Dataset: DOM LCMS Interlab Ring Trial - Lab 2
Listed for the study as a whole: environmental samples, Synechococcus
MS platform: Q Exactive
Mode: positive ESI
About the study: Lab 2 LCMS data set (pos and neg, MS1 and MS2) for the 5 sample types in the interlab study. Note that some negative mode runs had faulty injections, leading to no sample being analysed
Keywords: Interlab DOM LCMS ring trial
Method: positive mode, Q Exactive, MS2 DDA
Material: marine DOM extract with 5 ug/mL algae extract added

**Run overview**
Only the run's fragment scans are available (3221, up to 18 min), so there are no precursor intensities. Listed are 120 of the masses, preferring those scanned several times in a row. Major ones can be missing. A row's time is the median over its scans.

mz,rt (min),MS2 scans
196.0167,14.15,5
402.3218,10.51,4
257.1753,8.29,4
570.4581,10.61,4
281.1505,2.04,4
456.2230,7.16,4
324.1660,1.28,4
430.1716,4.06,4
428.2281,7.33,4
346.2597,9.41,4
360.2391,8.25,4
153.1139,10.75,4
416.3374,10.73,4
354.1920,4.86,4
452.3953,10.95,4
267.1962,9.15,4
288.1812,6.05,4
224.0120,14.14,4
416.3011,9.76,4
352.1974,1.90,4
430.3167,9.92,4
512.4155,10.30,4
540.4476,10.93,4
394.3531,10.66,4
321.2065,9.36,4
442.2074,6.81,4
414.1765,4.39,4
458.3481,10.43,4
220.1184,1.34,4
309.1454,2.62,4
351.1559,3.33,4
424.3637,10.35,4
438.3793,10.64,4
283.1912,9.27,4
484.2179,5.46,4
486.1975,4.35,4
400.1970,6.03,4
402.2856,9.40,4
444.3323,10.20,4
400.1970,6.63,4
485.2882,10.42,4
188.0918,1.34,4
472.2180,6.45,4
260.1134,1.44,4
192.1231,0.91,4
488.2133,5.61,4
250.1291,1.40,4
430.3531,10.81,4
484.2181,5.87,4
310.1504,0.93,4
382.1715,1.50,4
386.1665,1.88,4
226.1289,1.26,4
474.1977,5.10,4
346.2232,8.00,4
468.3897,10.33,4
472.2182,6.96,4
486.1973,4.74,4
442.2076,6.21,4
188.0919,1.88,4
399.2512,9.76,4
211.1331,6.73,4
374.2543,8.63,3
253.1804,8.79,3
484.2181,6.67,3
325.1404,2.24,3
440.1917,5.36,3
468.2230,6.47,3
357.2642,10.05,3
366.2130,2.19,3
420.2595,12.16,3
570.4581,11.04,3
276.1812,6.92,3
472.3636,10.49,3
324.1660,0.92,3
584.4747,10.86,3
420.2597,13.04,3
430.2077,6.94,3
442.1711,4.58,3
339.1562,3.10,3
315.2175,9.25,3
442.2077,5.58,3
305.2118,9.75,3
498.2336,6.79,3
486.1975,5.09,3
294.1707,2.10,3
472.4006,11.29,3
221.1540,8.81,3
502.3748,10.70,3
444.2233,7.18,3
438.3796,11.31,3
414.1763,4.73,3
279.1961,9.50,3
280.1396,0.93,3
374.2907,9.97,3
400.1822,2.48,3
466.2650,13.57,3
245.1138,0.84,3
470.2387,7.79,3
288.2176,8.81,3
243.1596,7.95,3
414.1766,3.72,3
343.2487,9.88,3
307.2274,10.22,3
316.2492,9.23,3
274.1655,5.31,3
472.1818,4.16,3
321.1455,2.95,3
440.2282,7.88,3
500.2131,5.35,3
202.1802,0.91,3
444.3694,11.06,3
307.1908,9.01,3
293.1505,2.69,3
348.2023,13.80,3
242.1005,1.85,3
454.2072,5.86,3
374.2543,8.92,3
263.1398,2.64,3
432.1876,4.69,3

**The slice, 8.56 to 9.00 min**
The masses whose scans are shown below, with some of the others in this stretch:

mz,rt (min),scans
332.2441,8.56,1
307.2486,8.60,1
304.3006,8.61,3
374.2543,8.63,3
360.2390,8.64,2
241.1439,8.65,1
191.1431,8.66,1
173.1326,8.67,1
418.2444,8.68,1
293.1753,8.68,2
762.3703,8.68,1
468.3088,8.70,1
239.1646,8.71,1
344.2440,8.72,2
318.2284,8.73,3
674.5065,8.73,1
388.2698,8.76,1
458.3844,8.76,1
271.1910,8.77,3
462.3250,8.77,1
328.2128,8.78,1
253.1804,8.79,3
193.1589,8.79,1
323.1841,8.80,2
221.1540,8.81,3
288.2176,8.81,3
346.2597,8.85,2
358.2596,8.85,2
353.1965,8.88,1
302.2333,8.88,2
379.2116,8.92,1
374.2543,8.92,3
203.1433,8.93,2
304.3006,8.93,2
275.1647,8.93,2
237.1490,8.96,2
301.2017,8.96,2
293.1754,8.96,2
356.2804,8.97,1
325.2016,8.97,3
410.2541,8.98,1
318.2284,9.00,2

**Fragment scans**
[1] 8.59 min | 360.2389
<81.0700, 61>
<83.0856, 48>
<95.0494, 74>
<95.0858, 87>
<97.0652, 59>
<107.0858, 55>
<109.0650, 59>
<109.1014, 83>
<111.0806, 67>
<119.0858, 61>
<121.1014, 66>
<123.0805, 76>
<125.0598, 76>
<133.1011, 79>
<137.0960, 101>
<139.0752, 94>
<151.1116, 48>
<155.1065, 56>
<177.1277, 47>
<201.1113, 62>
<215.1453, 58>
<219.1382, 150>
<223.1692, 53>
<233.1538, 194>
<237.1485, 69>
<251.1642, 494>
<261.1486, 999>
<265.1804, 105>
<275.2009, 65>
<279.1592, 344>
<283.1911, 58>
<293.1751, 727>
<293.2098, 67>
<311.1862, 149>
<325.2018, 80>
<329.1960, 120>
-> C18H34NO6+; most likely C18H30O6 as [M+NH4]+. No structure assigned. Confidence 0.97.
Fragment ions:
- 329.1960 C17H29O6+ (CH5N lost)
- 325.2018 C18H29O5+ (H2O + NH3 lost)
- 311.1862 C17H27O5+
- 293.1751 C17H25O4+
- 283.1911 C16H27O4+ (C2H7NO2 lost)
- 279.1592 C16H23O4+
- 265.1804 C16H25O3+
- 261.1486 C16H21O3+
- 251.1642 C15H23O3+
- 233.1538 C15H21O2+
- 223.1692 C14H23O2+ (C4H11NO4 lost)
- 177.1277 C12H17O+
- 155.1065 C9H15O2+
- 151.1116 C10H15O+
- 139.0752 C8H11O2+
- 137.0960 C9H13O+
- 133.1011 C10H13+
- 125.0598 C7H9O2+
- 121.1014 C9H13+
- 119.0858 C9H11+
- 111.0806 C7H11O+
- 109.1014 C8H13+
- 109.0650 C7H9O+
- 107.0858 C8H11+
- 97.0652 C6H9O+
- 95.0858 C7H11+
- 95.0494 C6H7O+
- 83.0856 C6H11+
- 81.0700 C6H9+

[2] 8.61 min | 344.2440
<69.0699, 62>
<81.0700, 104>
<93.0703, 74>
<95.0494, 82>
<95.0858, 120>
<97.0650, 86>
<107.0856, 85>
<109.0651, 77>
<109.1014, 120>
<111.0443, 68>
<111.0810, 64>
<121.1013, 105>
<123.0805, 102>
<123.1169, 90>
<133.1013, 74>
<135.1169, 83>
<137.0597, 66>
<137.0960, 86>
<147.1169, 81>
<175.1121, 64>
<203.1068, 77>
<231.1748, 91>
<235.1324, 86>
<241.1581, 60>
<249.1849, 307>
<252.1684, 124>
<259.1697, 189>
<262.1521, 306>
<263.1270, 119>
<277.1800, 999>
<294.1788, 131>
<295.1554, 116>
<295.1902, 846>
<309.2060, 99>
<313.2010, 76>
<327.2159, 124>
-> C18H34NO5+; most likely C18H30O5 as [M+NH4]+. No structure assigned. Confidence 0.96.
Fragment ions:
- 327.2159 C18H31O5+ (NH3 lost)
- 313.2010 C17H29O5+ (CH5N lost)
- 309.2060 C18H29O4+ (H2O + NH3 lost)
- 295.1902 C17H27O4+
- 277.1800 C17H25O3+
- 259.1697 C17H23O2+
- 249.1849 C16H25O2+
- 241.1581 C17H21O+
- 231.1748 C16H23O+
- 175.1121 C12H15O+
- 147.1169 C11H15+
- 137.0960 C9H13O+
- 137.0597 C8H9O2+
- 135.1169 C10H15+
- 133.1013 C10H13+
- 123.1169 C9H15+
- 121.1013 C9H13+
- 111.0810 C7H11O+
- 111.0443 C6H7O2+
- 109.1014 C8H13+
- 109.0651 C7H9O+
- 107.0856 C8H11+
- 97.0650 C6H9O+
- 95.0858 C7H11+
- 95.0494 C6H7O+
- 93.0703 C7H9+
- 81.0700 C6H9+
- 69.0699 C5H9+

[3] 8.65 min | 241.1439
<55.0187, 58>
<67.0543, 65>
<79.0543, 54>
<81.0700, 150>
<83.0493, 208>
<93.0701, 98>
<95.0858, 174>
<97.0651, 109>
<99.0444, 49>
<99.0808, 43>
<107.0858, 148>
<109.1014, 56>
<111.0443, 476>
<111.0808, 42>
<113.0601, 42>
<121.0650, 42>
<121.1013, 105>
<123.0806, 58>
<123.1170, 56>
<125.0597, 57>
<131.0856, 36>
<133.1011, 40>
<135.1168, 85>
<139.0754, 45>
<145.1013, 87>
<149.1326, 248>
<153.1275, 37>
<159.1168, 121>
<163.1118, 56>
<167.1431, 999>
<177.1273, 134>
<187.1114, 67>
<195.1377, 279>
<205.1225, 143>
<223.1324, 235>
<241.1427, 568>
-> Ion formula C13H21O4+; adduct and structure open. Confidence 0.97.
Fragment ions:
- 241.1427 precursor
- 223.1324 C13H19O3+ (H2O lost)
- 205.1225 C13H17O2+ (2 H2O lost)
- 195.1377 C12H19O2+ (CH2O2 lost)
- 187.1114 C13H15O+ (3 H2O lost)
- 177.1273 C12H17O+ (CH2O2 + H2O lost)
- 167.1431 C11H19O+ (C2H2O3 lost)
- 163.1118 C11H15O+ (C2H6O3 lost)
- 159.1168 C12H15+
- 149.1326 C11H17+ (C2H4O4 lost)
- 145.1013 C11H13+
- 139.0754 C8H11O2+ (C5H10O2 lost)
- 135.1168 C10H15+ (C3H6O4 lost)
- 133.1011 C10H13+ (C3H8O4 lost)
- 125.0597 C7H9O2+ (C6H12O2 lost)
- 123.1170 C9H15+ (C4H6O4 lost)
- 121.1013 C9H13+ (C4H8O4 lost)
- 121.0650 C8H9O+ (C5H12O3 lost)
- 113.0601 C6H9O2+ (C7H12O2 lost)
- 111.0808 C7H11O+ (C6H10O3 lost)
- 111.0443 C6H7O2+ (C7H14O2 lost)
- 109.1014 C8H13+ (C5H8O4 lost)
- 107.0858 C8H11+ (C5H10O4 lost)
- 99.0808 C6H11O+ (C7H10O3 lost)
- 99.0444 C5H7O2+ (C8H14O2 lost)
- 97.0651 C6H9O+ (C7H12O3 lost)
- 95.0858 C7H11+ (C6H10O4 lost)
- 93.0701 C7H9+ (C6H12O4 lost)
- 83.0493 C5H7O+ (C8H14O3 lost)
- 81.0700 C6H9+ (C7H12O4 lost)
- 79.0543 C6H7+ (C7H14O4 lost)
- 67.0543 C5H7+ (C8H14O4 lost)
- 55.0187 C3H3O+ (C10H18O3 lost)

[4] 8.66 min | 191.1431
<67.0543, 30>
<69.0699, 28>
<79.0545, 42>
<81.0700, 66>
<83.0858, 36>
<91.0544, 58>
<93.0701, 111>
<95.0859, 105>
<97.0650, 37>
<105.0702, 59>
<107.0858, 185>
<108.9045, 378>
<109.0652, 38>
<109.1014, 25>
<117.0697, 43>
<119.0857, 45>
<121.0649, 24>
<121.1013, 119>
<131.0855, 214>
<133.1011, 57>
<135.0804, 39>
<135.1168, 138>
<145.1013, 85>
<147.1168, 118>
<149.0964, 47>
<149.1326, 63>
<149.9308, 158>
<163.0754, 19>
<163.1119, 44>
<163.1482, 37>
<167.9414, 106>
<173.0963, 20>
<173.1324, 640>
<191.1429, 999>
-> Ion formula C13H19O+; adduct and structure open. Confidence 1.00.
Fragment ions:
- 191.1429 precursor
- 173.1324 C13H17+ (H2O lost)
- 163.1482 C12H19+ (CO lost)
- 163.1119 C11H15O+ (C2H4 lost)
- 149.1326 C11H17+ (C2H2O lost)
- 149.0964 C10H13O+ (C3H6 lost)
- 147.1168 C11H15+ (C2H4O lost)
- 145.1013 C11H13+ (C2H6O lost)
- 135.1168 C10H15+ (C3H4O lost)
- 135.0804 C9H11O+ (C4H8 lost)
- 133.1011 C10H13+ (C3H6O lost)
- 131.0855 C10H11+ (C3H8O lost)
- 121.1013 C9H13+ (C4H6O lost)
- 119.0857 C9H11+ (C4H8O lost)
- 117.0697 C9H9+ (C4H10O lost)
- 109.0652 C7H9O+ (C6H10 lost)
- 107.0858 C8H11+ (C5H8O lost)
- 105.0702 C8H9+ (C5H10O lost)
- 97.0650 C6H9O+ (C7H10 lost)
- 95.0859 C7H11+ (C6H8O lost)
- 93.0701 C7H9+ (C6H10O lost)
- 91.0544 C7H7+ (C6H12O lost)
- 83.0858 C6H11+ (C7H8O lost)
- 81.0700 C6H9+ (C7H10O lost)
- 79.0545 C6H7+ (C7H12O lost)
- 69.0699 C5H9+ (C8H10O lost)
- 67.0543 C5H7+ (C8H12O lost)

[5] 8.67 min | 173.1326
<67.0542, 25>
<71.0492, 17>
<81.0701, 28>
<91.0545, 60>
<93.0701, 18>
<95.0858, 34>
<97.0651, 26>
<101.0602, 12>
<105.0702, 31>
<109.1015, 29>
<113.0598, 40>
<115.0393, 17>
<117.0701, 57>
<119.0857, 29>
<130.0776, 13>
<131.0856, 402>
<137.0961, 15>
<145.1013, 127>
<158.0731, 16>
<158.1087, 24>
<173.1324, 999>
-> Ion formula C13H17+; adduct and structure open. Confidence 0.99.
Fragment ions:
- 173.1324 precursor
- 145.1013 C11H13+ (C2H4 lost)
- 131.0856 C10H11+ (C3H6 lost)
- 119.0857 C9H11+ (C4H6 lost)
- 117.0701 C9H9+ (C4H8 lost)
- 109.1015 C8H13+ (C5H4 lost)
- 105.0702 C8H9+ (C5H8 lost)
- 95.0858 C7H11+ (C6H6 lost)
- 93.0701 C7H9+ (C6H8 lost)
- 91.0545 C7H7+ (C6H10 lost)
- 81.0701 C6H9+ (C7H8 lost)
- 67.0542 C5H7+ (C8H10 lost)

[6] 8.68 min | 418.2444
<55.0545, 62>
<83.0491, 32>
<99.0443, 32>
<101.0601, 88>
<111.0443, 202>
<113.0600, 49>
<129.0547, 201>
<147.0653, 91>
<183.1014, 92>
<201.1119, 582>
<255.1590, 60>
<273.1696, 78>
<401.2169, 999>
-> Ion formula C20H36NO8+; adduct and structure open. Confidence 1.00.
Fragment ions:
- 401.2169 C20H33O8+ (NH3 lost)
- 273.1696 C14H25O5+ (C6H11NO3 lost)
- 255.1590 C14H23O4+ (C6H13NO4 lost)
- 201.1119 C10H17O4+
- 183.1014 C10H15O3+
- 147.0653 C6H11O4+
- 129.0547 C6H9O3+
- 113.0600 C6H9O2+
- 111.0443 C6H7O2+
- 101.0601 C5H9O2+
- 55.0545 C4H7+

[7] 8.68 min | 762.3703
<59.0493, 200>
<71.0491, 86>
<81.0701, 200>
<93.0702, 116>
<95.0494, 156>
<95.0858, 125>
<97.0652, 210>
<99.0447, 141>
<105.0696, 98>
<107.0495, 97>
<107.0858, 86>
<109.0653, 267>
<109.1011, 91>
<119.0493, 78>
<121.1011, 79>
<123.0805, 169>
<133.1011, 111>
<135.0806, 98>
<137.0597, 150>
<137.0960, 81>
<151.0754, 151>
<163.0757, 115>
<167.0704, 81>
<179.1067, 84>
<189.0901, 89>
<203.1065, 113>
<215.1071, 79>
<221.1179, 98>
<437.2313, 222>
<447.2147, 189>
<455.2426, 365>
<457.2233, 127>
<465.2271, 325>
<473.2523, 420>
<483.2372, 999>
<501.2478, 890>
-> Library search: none. Formula: undetermined. By mass alone: 137.0960 C9H13O+, 135.0806 C9H11O+, 133.1011 C10H13+, 121.1011 C9H13+, 109.1011 C8H13+, 109.0653 C7H9O+, 107.0858 C8H11+, 107.0495 C7H7O+, 105.0696 C8H9+, 99.0447 C5H7O2+, 97.0652 C6H9O+, 95.0858 C7H11+, 95.0494 C6H7O+, 93.0702 C7H9+, 81.0701 C6H9+, 71.0491 C4H7O+, 59.0493 C3H7O+.

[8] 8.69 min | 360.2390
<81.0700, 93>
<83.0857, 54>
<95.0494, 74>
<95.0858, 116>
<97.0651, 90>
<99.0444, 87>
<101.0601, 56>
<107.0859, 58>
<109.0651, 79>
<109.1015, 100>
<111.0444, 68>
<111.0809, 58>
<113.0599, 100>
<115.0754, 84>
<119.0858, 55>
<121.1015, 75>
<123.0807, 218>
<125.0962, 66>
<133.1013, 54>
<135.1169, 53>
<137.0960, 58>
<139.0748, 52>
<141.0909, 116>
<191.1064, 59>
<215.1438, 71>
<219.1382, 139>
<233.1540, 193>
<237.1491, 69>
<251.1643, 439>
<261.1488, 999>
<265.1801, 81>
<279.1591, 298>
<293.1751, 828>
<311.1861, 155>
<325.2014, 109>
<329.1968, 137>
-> C18H34NO6+; most likely C18H30O6 as [M+NH4]+. No structure assigned. Confidence 0.96.
Fragment ions:
- 329.1968 C17H29O6+ (CH5N lost)
- 325.2014 C18H29O5+ (H2O + NH3 lost)
- 311.1861 C17H27O5+
- 293.1751 C17H25O4+
- 279.1591 C16H23O4+
- 265.1801 C16H25O3+
- 261.1488 C16H21O3+
- 251.1643 C15H23O3+
- 233.1540 C15H21O2+
- 215.1438 C15H19O+
- 191.1064 C12H15O2+
- 141.0909 C8H13O2+
- 139.0748 C8H11O2+
- 137.0960 C9H13O+
- 135.1169 C10H15+
- 133.1013 C10H13+
- 125.0962 C8H13O+
- 121.1015 C9H13+
- 119.0858 C9H11+
- 115.0754 C6H11O2+
- 113.0599 C6H9O2+
- 111.0809 C7H11O+
- 111.0444 C6H7O2+
- 109.1015 C8H13+
- 109.0651 C7H9O+
- 107.0859 C8H11+
- 101.0601 C5H9O2+
- 99.0444 C5H7O2+
- 97.0651 C6H9O+
- 95.0858 C7H11+
- 95.0494 C6H7O+
- 83.0857 C6H11+
- 81.0700 C6H9+

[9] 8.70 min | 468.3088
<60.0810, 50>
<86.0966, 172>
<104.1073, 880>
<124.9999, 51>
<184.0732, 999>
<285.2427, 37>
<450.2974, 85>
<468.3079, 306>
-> Fragments are those of a lysophosphatidylcholine. Mass fits LPC 14:0, C22H46NO7P, as [M+H]+.
Fragment ions:
- 468.3079 precursor
- 450.2974 C22H45NO6P+ (H2O lost)
- 184.0732 C5H15NO4P+
- 124.9999 C2H6O4P+
- 104.1073 C5H14NO+
- 86.0966 C5H12N+
- 60.0810 C3H10N+

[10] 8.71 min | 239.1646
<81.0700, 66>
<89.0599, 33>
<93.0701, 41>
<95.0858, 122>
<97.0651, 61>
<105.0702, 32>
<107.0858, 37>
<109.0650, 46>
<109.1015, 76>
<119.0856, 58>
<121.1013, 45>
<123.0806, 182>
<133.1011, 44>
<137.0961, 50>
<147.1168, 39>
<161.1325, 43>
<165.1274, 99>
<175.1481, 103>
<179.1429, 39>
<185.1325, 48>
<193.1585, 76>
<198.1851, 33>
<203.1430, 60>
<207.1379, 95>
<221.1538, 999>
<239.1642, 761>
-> Ion formula C14H23O3+; adduct and structure open. Confidence 1.00.
Fragment ions:
- 239.1642 precursor
- 221.1538 C14H21O2+ (H2O lost)
- 207.1379 C13H19O2+ (CH4O lost)
- 203.1430 C14H19O+ (2 H2O lost)
- 193.1585 C13H21O+ (CH2O2 lost)
- 185.1325 C14H17+ (3 H2O lost)
- 175.1481 C13H19+ (CH2O2 + H2O lost)
- 165.1274 C11H17O+ (C3H6O2 lost)
- 161.1325 C12H17+ (C2H6O3 lost)
- 137.0961 C9H13O+ (C5H10O2 lost)
- 133.1011 C10H13+ (C4H10O3 lost)
- 121.1013 C9H13+ (C5H10O3 lost)
- 119.0856 C9H11+ (C5H12O3 lost)
- 109.1015 C8H13+ (C6H10O3 lost)
- 109.0650 C7H9O+ (C7H14O2 lost)
- 97.0651 C6H9O+ (C8H14O2 lost)
- 95.0858 C7H11+ (C7H12O3 lost)
- 93.0701 C7H9+ (C7H14O3 lost)
- 81.0700 C6H9+ (C8H14O3 lost)

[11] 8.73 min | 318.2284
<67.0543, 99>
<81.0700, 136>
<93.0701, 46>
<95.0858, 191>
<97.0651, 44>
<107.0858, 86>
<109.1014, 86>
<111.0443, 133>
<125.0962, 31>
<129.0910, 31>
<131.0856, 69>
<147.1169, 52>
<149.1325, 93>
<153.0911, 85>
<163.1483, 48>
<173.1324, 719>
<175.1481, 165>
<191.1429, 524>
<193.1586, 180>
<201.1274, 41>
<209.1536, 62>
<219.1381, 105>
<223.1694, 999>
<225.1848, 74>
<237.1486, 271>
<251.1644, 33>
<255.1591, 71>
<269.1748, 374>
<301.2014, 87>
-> Ion formula C16H32NO5+; adduct and structure open. Confidence 1.00.
Fragment ions:
- 301.2014 C16H29O5+ (NH3 lost)
- 269.1748 C15H25O4+
- 255.1591 C14H23O4+
- 237.1486 C14H21O3+
- 225.1848 C14H25O2+ (C2H7NO3 lost)
- 223.1694 C14H23O2+
- 219.1381 C14H19O2+
- 209.1536 C13H21O2+
- 201.1274 C14H17O+
- 193.1586 C13H21O+
- 191.1429 C13H19O+
- 175.1481 C13H19+
- 173.1324 C13H17+
- 163.1483 C12H19+
- 153.0911 C9H13O2+
- 149.1325 C11H17+
- 147.1169 C11H15+
- 131.0856 C10H11+
- 111.0443 C6H7O2+
- 109.1014 C8H13+
- 107.0858 C8H11+
- 97.0651 C6H9O+
- 95.0858 C7H11+
- 93.0701 C7H9+
- 81.0700 C6H9+
- 67.0543 C5H7+

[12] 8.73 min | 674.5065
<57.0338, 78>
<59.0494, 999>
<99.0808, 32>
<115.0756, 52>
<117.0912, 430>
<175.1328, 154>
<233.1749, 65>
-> Best structure, with high confidence: PPG (11), CC(O)COC(C)COC(C)COC(C)COC(C)COC(C)COC(C)COC(C)COC(C)COC(C)COC(C)CO (C33H68O12, [M+NH4]+). Confidence 0.94. Likely class: Organooxygen compounds.
Fragment ions:
- 233.1749 C12H25O4+
- 175.1328 C9H19O3+
- 117.0912 C6H13O2+
- 115.0756 C6H11O2+
- 59.0494 C3H7O+
- 57.0338 C3H5O+
Ranked candidates for C33H68O12 [M+NH4]+:
- PPG (11), CC(O)COC(C)COC(C)COC(C)COC(C)COC(C)COC(C)COC(C)COC(C)COC(C)COC(C)CO 0.94
- not listed 0.06

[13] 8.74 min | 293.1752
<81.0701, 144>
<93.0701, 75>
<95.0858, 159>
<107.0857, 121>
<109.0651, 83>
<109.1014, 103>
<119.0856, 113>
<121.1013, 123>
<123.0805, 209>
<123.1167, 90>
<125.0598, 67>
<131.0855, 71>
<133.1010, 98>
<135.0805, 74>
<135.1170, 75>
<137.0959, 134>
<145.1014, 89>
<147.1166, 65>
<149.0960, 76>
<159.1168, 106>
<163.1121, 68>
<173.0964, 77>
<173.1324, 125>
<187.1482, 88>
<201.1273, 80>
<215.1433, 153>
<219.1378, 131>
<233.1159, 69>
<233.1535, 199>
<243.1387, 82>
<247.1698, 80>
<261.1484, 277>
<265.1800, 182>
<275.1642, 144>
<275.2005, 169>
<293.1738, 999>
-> Ion formula C17H25O4+; adduct and structure open. This scan alone may not settle the call. Confidence 0.97.
Fragment ions:
- 293.1738 precursor
- 275.1642 C17H23O3+ (H2O lost)
- 265.1800 C16H25O3+ (CO lost)
- 261.1484 C16H21O3+ (CH4O lost)
- 247.1698 C16H23O2+ (CH2O2 lost)
- 243.1387 C16H19O2+
- 233.1535 C15H21O2+ (C2H4O2 lost)
- 219.1378 C14H19O2+ (C3H6O2 lost)
- 215.1433 C15H19O+ (C2H6O3 lost)
- 201.1273 C14H17O+ (C3H8O3 lost)
- 187.1482 C14H19+ (C3H6O4 lost)
- 173.1324 C13H17+ (C4H8O4 lost)
- 173.0964 C12H13O+ (C5H12O3 lost)
- 163.1121 C11H15O+ (C6H10O3 lost)
- 159.1168 C12H15+ (C5H10O4 lost)
- 149.0960 C10H13O+ (C7H12O3 lost)
- 147.1166 C11H15+ (C6H10O4 lost)
- 145.1014 C11H13+ (C6H12O4 lost)
- 137.0959 C9H13O+ (C8H12O3 lost)
- 135.1170 C10H15+ (C7H10O4 lost)
- 135.0805 C9H11O+ (C8H14O3 lost)
- 133.1010 C10H13+ (C7H12O4 lost)
- 131.0855 C10H11+ (C7H14O4 lost)
- 125.0598 C7H9O2+ (C10H16O2 lost)
- 123.1167 C9H15+ (C8H10O4 lost)
- 121.1013 C9H13+ (C8H12O4 lost)
- 119.0856 C9H11+ (C8H14O4 lost)
- 109.1014 C8H13+ (C9H12O4 lost)
- 109.0651 C7H9O+ (C10H16O3 lost)
- 107.0857 C8H11+ (C9H14O4 lost)
- 95.0858 C7H11+ (C10H14O4 lost)
- 93.0701 C7H9+
- 81.0701 C6H9+

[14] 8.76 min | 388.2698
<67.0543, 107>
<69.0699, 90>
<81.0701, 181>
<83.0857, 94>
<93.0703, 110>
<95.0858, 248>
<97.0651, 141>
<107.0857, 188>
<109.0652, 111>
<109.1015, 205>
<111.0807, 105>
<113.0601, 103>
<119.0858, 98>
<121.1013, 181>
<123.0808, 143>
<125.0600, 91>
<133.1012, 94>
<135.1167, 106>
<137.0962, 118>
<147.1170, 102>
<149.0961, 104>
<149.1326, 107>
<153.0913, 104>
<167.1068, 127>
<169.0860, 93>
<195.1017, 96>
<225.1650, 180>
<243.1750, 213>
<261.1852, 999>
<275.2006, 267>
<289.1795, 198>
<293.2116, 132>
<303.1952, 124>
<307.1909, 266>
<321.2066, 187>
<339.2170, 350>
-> C20H38NO6+; most likely C20H34O6 as [M+NH4]+. No structure assigned. Confidence 0.93.
Fragment ions:
- 339.2170 C19H31O5+
- 321.2066 C19H29O4+
- 307.1909 C18H27O4+
- 303.1952 C19H27O3+
- 293.2116 C18H29O3+
- 289.1795 C18H25O3+
- 275.2006 C18H27O2+
- 261.1852 C17H25O2+
- 243.1750 C17H23O+
- 225.1650 C17H21+
- 195.1017 C11H15O3+
- 169.0860 C9H13O3+
- 167.1068 C10H15O2+
- 153.0913 C9H13O2+
- 149.1326 C11H17+
- 149.0961 C10H13O+
- 147.1170 C11H15+
- 137.0962 C9H13O+
- 135.1167 C10H15+
- 133.1012 C10H13+
- 125.0600 C7H9O2+
- 121.1013 C9H13+
- 119.0858 C9H11+
- 113.0601 C6H9O2+
- 111.0807 C7H11O+
- 109.1015 C8H13+
- 109.0652 C7H9O+
- 107.0857 C8H11+
- 97.0651 C6H9O+
- 95.0858 C7H11+
- 93.0703 C7H9+
- 83.0857 C6H11+
- 81.0701 C6H9+
- 69.0699 C5H9+
- 67.0543 C5H7+

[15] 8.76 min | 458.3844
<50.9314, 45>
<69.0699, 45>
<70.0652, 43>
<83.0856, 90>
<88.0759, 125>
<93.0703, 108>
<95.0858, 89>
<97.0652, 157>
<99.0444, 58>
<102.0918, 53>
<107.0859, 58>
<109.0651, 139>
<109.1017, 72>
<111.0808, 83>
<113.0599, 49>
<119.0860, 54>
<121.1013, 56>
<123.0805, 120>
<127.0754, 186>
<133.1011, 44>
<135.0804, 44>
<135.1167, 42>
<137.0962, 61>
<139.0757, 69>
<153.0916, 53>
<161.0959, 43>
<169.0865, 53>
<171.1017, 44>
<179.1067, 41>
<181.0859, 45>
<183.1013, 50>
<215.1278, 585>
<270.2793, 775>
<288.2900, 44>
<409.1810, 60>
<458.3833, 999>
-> Ion formula probably C26H52NO5+. Confidence 0.76.
Fragment ions:
- 458.3833 precursor
- 288.2900 C17H38NO2+ (C9H14O3 lost)
- 270.2793 C17H36NO+ (C9H16O4 lost)
- 215.1278 C11H19O4+
- 183.1013 C10H15O3+
- 181.0859 C10H13O3+
- 179.1067 C11H15O2+
- 171.1017 C9H15O3+
- 169.0865 C9H13O3+
- 161.0959 C11H13O+
- 153.0916 C9H13O2+
- 139.0757 C8H11O2+
- 137.0962 C9H13O+
- 135.1167 C10H15+
- 135.0804 C9H11O+
- 133.1011 C10H13+
- 127.0754 C7H11O2+
- 121.1013 C9H13+
- 119.0860 C9H11+
- 113.0599 C6H9O2+
- 111.0808 C7H11O+
- 109.1017 C8H13+
- 109.0651 C7H9O+
- 107.0859 C8H11+
- 99.0444 C5H7O2+
- 97.0652 C6H9O+
- 95.0858 C7H11+
- 93.0703 C7H9+
- 83.0856 C6H11+
- 69.0699 C5H9+

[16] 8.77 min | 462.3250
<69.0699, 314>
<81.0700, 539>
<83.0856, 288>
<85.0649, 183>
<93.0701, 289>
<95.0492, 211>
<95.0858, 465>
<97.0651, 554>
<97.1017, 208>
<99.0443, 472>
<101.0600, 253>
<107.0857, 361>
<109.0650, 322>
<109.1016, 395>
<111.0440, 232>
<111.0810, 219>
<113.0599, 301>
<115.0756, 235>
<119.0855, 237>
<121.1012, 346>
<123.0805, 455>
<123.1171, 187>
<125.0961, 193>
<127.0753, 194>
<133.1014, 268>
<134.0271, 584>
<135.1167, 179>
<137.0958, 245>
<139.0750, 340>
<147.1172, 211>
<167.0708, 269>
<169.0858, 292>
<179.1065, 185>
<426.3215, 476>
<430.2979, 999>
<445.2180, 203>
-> C24H48NO5S+; most likely C24H47NO5S as [M+H]+. No structure assigned. This scan alone may not settle the call. Confidence 0.92.
Fragment ions:
- 430.2979 C23H44NO4S+ (CH4O lost)
- 426.3215 C24H44NO5+
- 179.1065 C11H15O2+
- 169.0858 C9H13O3+
- 167.0708 C9H11O3+
- 147.1172 C11H15+
- 139.0750 C8H11O2+
- 137.0958 C9H13O+
- 135.1167 C10H15+
- 134.0271 C4H8NO2S+
- 133.1014 C10H13+
- 127.0753 C7H11O2+
- 125.0961 C8H13O+
- 123.1171 C9H15+
- 121.1012 C9H13+
- 119.0855 C9H11+
- 115.0756 C6H11O2+
- 113.0599 C6H9O2+
- 111.0810 C7H11O+
- 111.0440 C6H7O2+
- 109.1016 C8H13+
- 109.0650 C7H9O+
- 107.0857 C8H11+
- 101.0600 C5H9O2+
- 99.0443 C5H7O2+
- 97.1017 C7H13+
- 97.0651 C6H9O+
- 95.0858 C7H11+
- 95.0492 C6H7O+
- 93.0701 C7H9+
- 85.0649 C5H9O+
- 83.0856 C6H11+
- 81.0700 C6H9+
- 69.0699 C5H9+

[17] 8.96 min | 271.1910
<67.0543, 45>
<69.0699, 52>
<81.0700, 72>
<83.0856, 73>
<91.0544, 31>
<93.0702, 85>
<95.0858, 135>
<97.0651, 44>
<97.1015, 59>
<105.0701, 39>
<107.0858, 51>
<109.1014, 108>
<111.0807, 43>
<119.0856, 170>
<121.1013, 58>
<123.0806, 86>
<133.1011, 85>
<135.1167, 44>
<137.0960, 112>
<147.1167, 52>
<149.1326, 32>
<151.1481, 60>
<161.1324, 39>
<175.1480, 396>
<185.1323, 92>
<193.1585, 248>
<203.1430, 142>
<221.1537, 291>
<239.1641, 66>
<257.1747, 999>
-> A weak lead: FA 14:2;O2 methyl ester, C15H26O4, [M+H]+. Confidence 0.55.
Fragment ions:
- 257.1747 C14H25O4+ (CH2 lost)
- 239.1641 C14H23O3+ (CH4O lost)
- 221.1537 C14H21O2+
- 203.1430 C14H19O+
- 193.1585 C13H21O+ (C2H6O3 lost)
- 185.1323 C14H17+
- 175.1480 C13H19+
- 151.1481 C11H19+ (C4H8O4 lost)
- 147.1167 C11H15+
- 137.0960 C9H13O+ (C6H14O3 lost)
- 135.1167 C10H15+ (C5H12O4 lost)
- 133.1011 C10H13+
- 121.1013 C9H13+ (C6H14O4 lost)
- 119.0856 C9H11+
- 111.0807 C7H11O+ (C8H16O3 lost)
- 109.1014 C8H13+ (C7H14O4 lost)
- 107.0858 C8H11+ (C7H16O4 lost)
- 97.1015 C7H13+ (C8H14O4 lost)
- 97.0651 C6H9O+ (C9H18O3 lost)
- 95.0858 C7H11+ (C8H16O4 lost)
- 93.0702 C7H9+ (C8H18O4 lost)
- 83.0856 C6H11+ (C9H16O4 lost)
- 81.0700 C6H9+ (C9H18O4 lost)
- 69.0699 C5H9+
- 67.0543 C5H7+

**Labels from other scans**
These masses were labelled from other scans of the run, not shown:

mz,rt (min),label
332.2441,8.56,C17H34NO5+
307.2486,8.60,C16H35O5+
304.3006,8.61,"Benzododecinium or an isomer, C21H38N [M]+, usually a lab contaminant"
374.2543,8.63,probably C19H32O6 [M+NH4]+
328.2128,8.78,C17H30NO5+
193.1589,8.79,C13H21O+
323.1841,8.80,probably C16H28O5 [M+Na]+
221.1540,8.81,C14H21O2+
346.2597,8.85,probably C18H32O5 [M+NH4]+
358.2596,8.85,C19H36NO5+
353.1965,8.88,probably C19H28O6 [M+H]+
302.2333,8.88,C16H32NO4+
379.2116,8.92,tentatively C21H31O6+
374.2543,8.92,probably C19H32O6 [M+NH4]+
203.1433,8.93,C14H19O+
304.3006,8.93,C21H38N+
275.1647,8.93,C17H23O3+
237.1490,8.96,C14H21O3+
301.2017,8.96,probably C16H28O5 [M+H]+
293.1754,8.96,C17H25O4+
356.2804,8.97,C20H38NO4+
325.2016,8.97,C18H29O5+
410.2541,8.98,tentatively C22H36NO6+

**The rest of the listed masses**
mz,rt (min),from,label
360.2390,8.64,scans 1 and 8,probably C18H30O6 [M+NH4]+
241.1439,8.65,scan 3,C13H21O4+
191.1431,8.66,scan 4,C13H19O+
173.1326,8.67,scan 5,C13H17+
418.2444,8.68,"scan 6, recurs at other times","C20H36NO8+ (perhaps background, or a peak's tail)"
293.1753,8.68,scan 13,probably C17H25O4+
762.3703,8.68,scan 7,not assigned
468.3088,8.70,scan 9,"LPC 14:0, C22H46NO7P [M+H]+"
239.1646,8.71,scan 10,C14H23O3+
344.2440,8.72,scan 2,probably C18H30O5 [M+NH4]+
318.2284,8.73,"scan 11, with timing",probably [M+NH4]+ of the molecule that gives 323.1841 (C16H28O5)
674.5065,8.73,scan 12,"PPG (11), C33H68O12 [M+NH4]+, usually a lab contaminant"
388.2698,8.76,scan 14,probably C20H34O6 [M+NH4]+
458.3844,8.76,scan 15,tentatively C26H52NO5+
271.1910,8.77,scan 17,"tentatively FA 14:2;O2 methyl ester, C15H26O4 [M+H]+"
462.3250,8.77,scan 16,probably C24H47NO5S [M+H]+
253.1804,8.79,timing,probably [M+H-H2O]+ of the molecule that gives 271.1910 (tentatively FA 14:2;O2 methyl ester)
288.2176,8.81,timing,probably [M+NH4]+ of the molecule that gives 271.1910 (tentatively FA 14:2;O2 methyl ester)
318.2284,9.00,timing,probably [M+NH4]+ of the molecule that gives 301.2017 (C16H28O5)

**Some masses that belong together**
- At 8.77 min, 3 masses probably come from one molecule, tentatively FA 14:2;O2 methyl ester (C15H26O4): 271.1910 [M+H]+, 288.2176 [M+NH4]+ and 253.1804 [M+H-H2O]+.
- At 8.80 min, 2 masses probably come from one molecule, C16H28O5: 323.1841 [M+Na]+ and 318.2284 [M+NH4]+.
- At 8.96 min, 2 masses probably come from one molecule, C16H28O5: 301.2017 [M+H]+ and 318.2284 [M+NH4]+.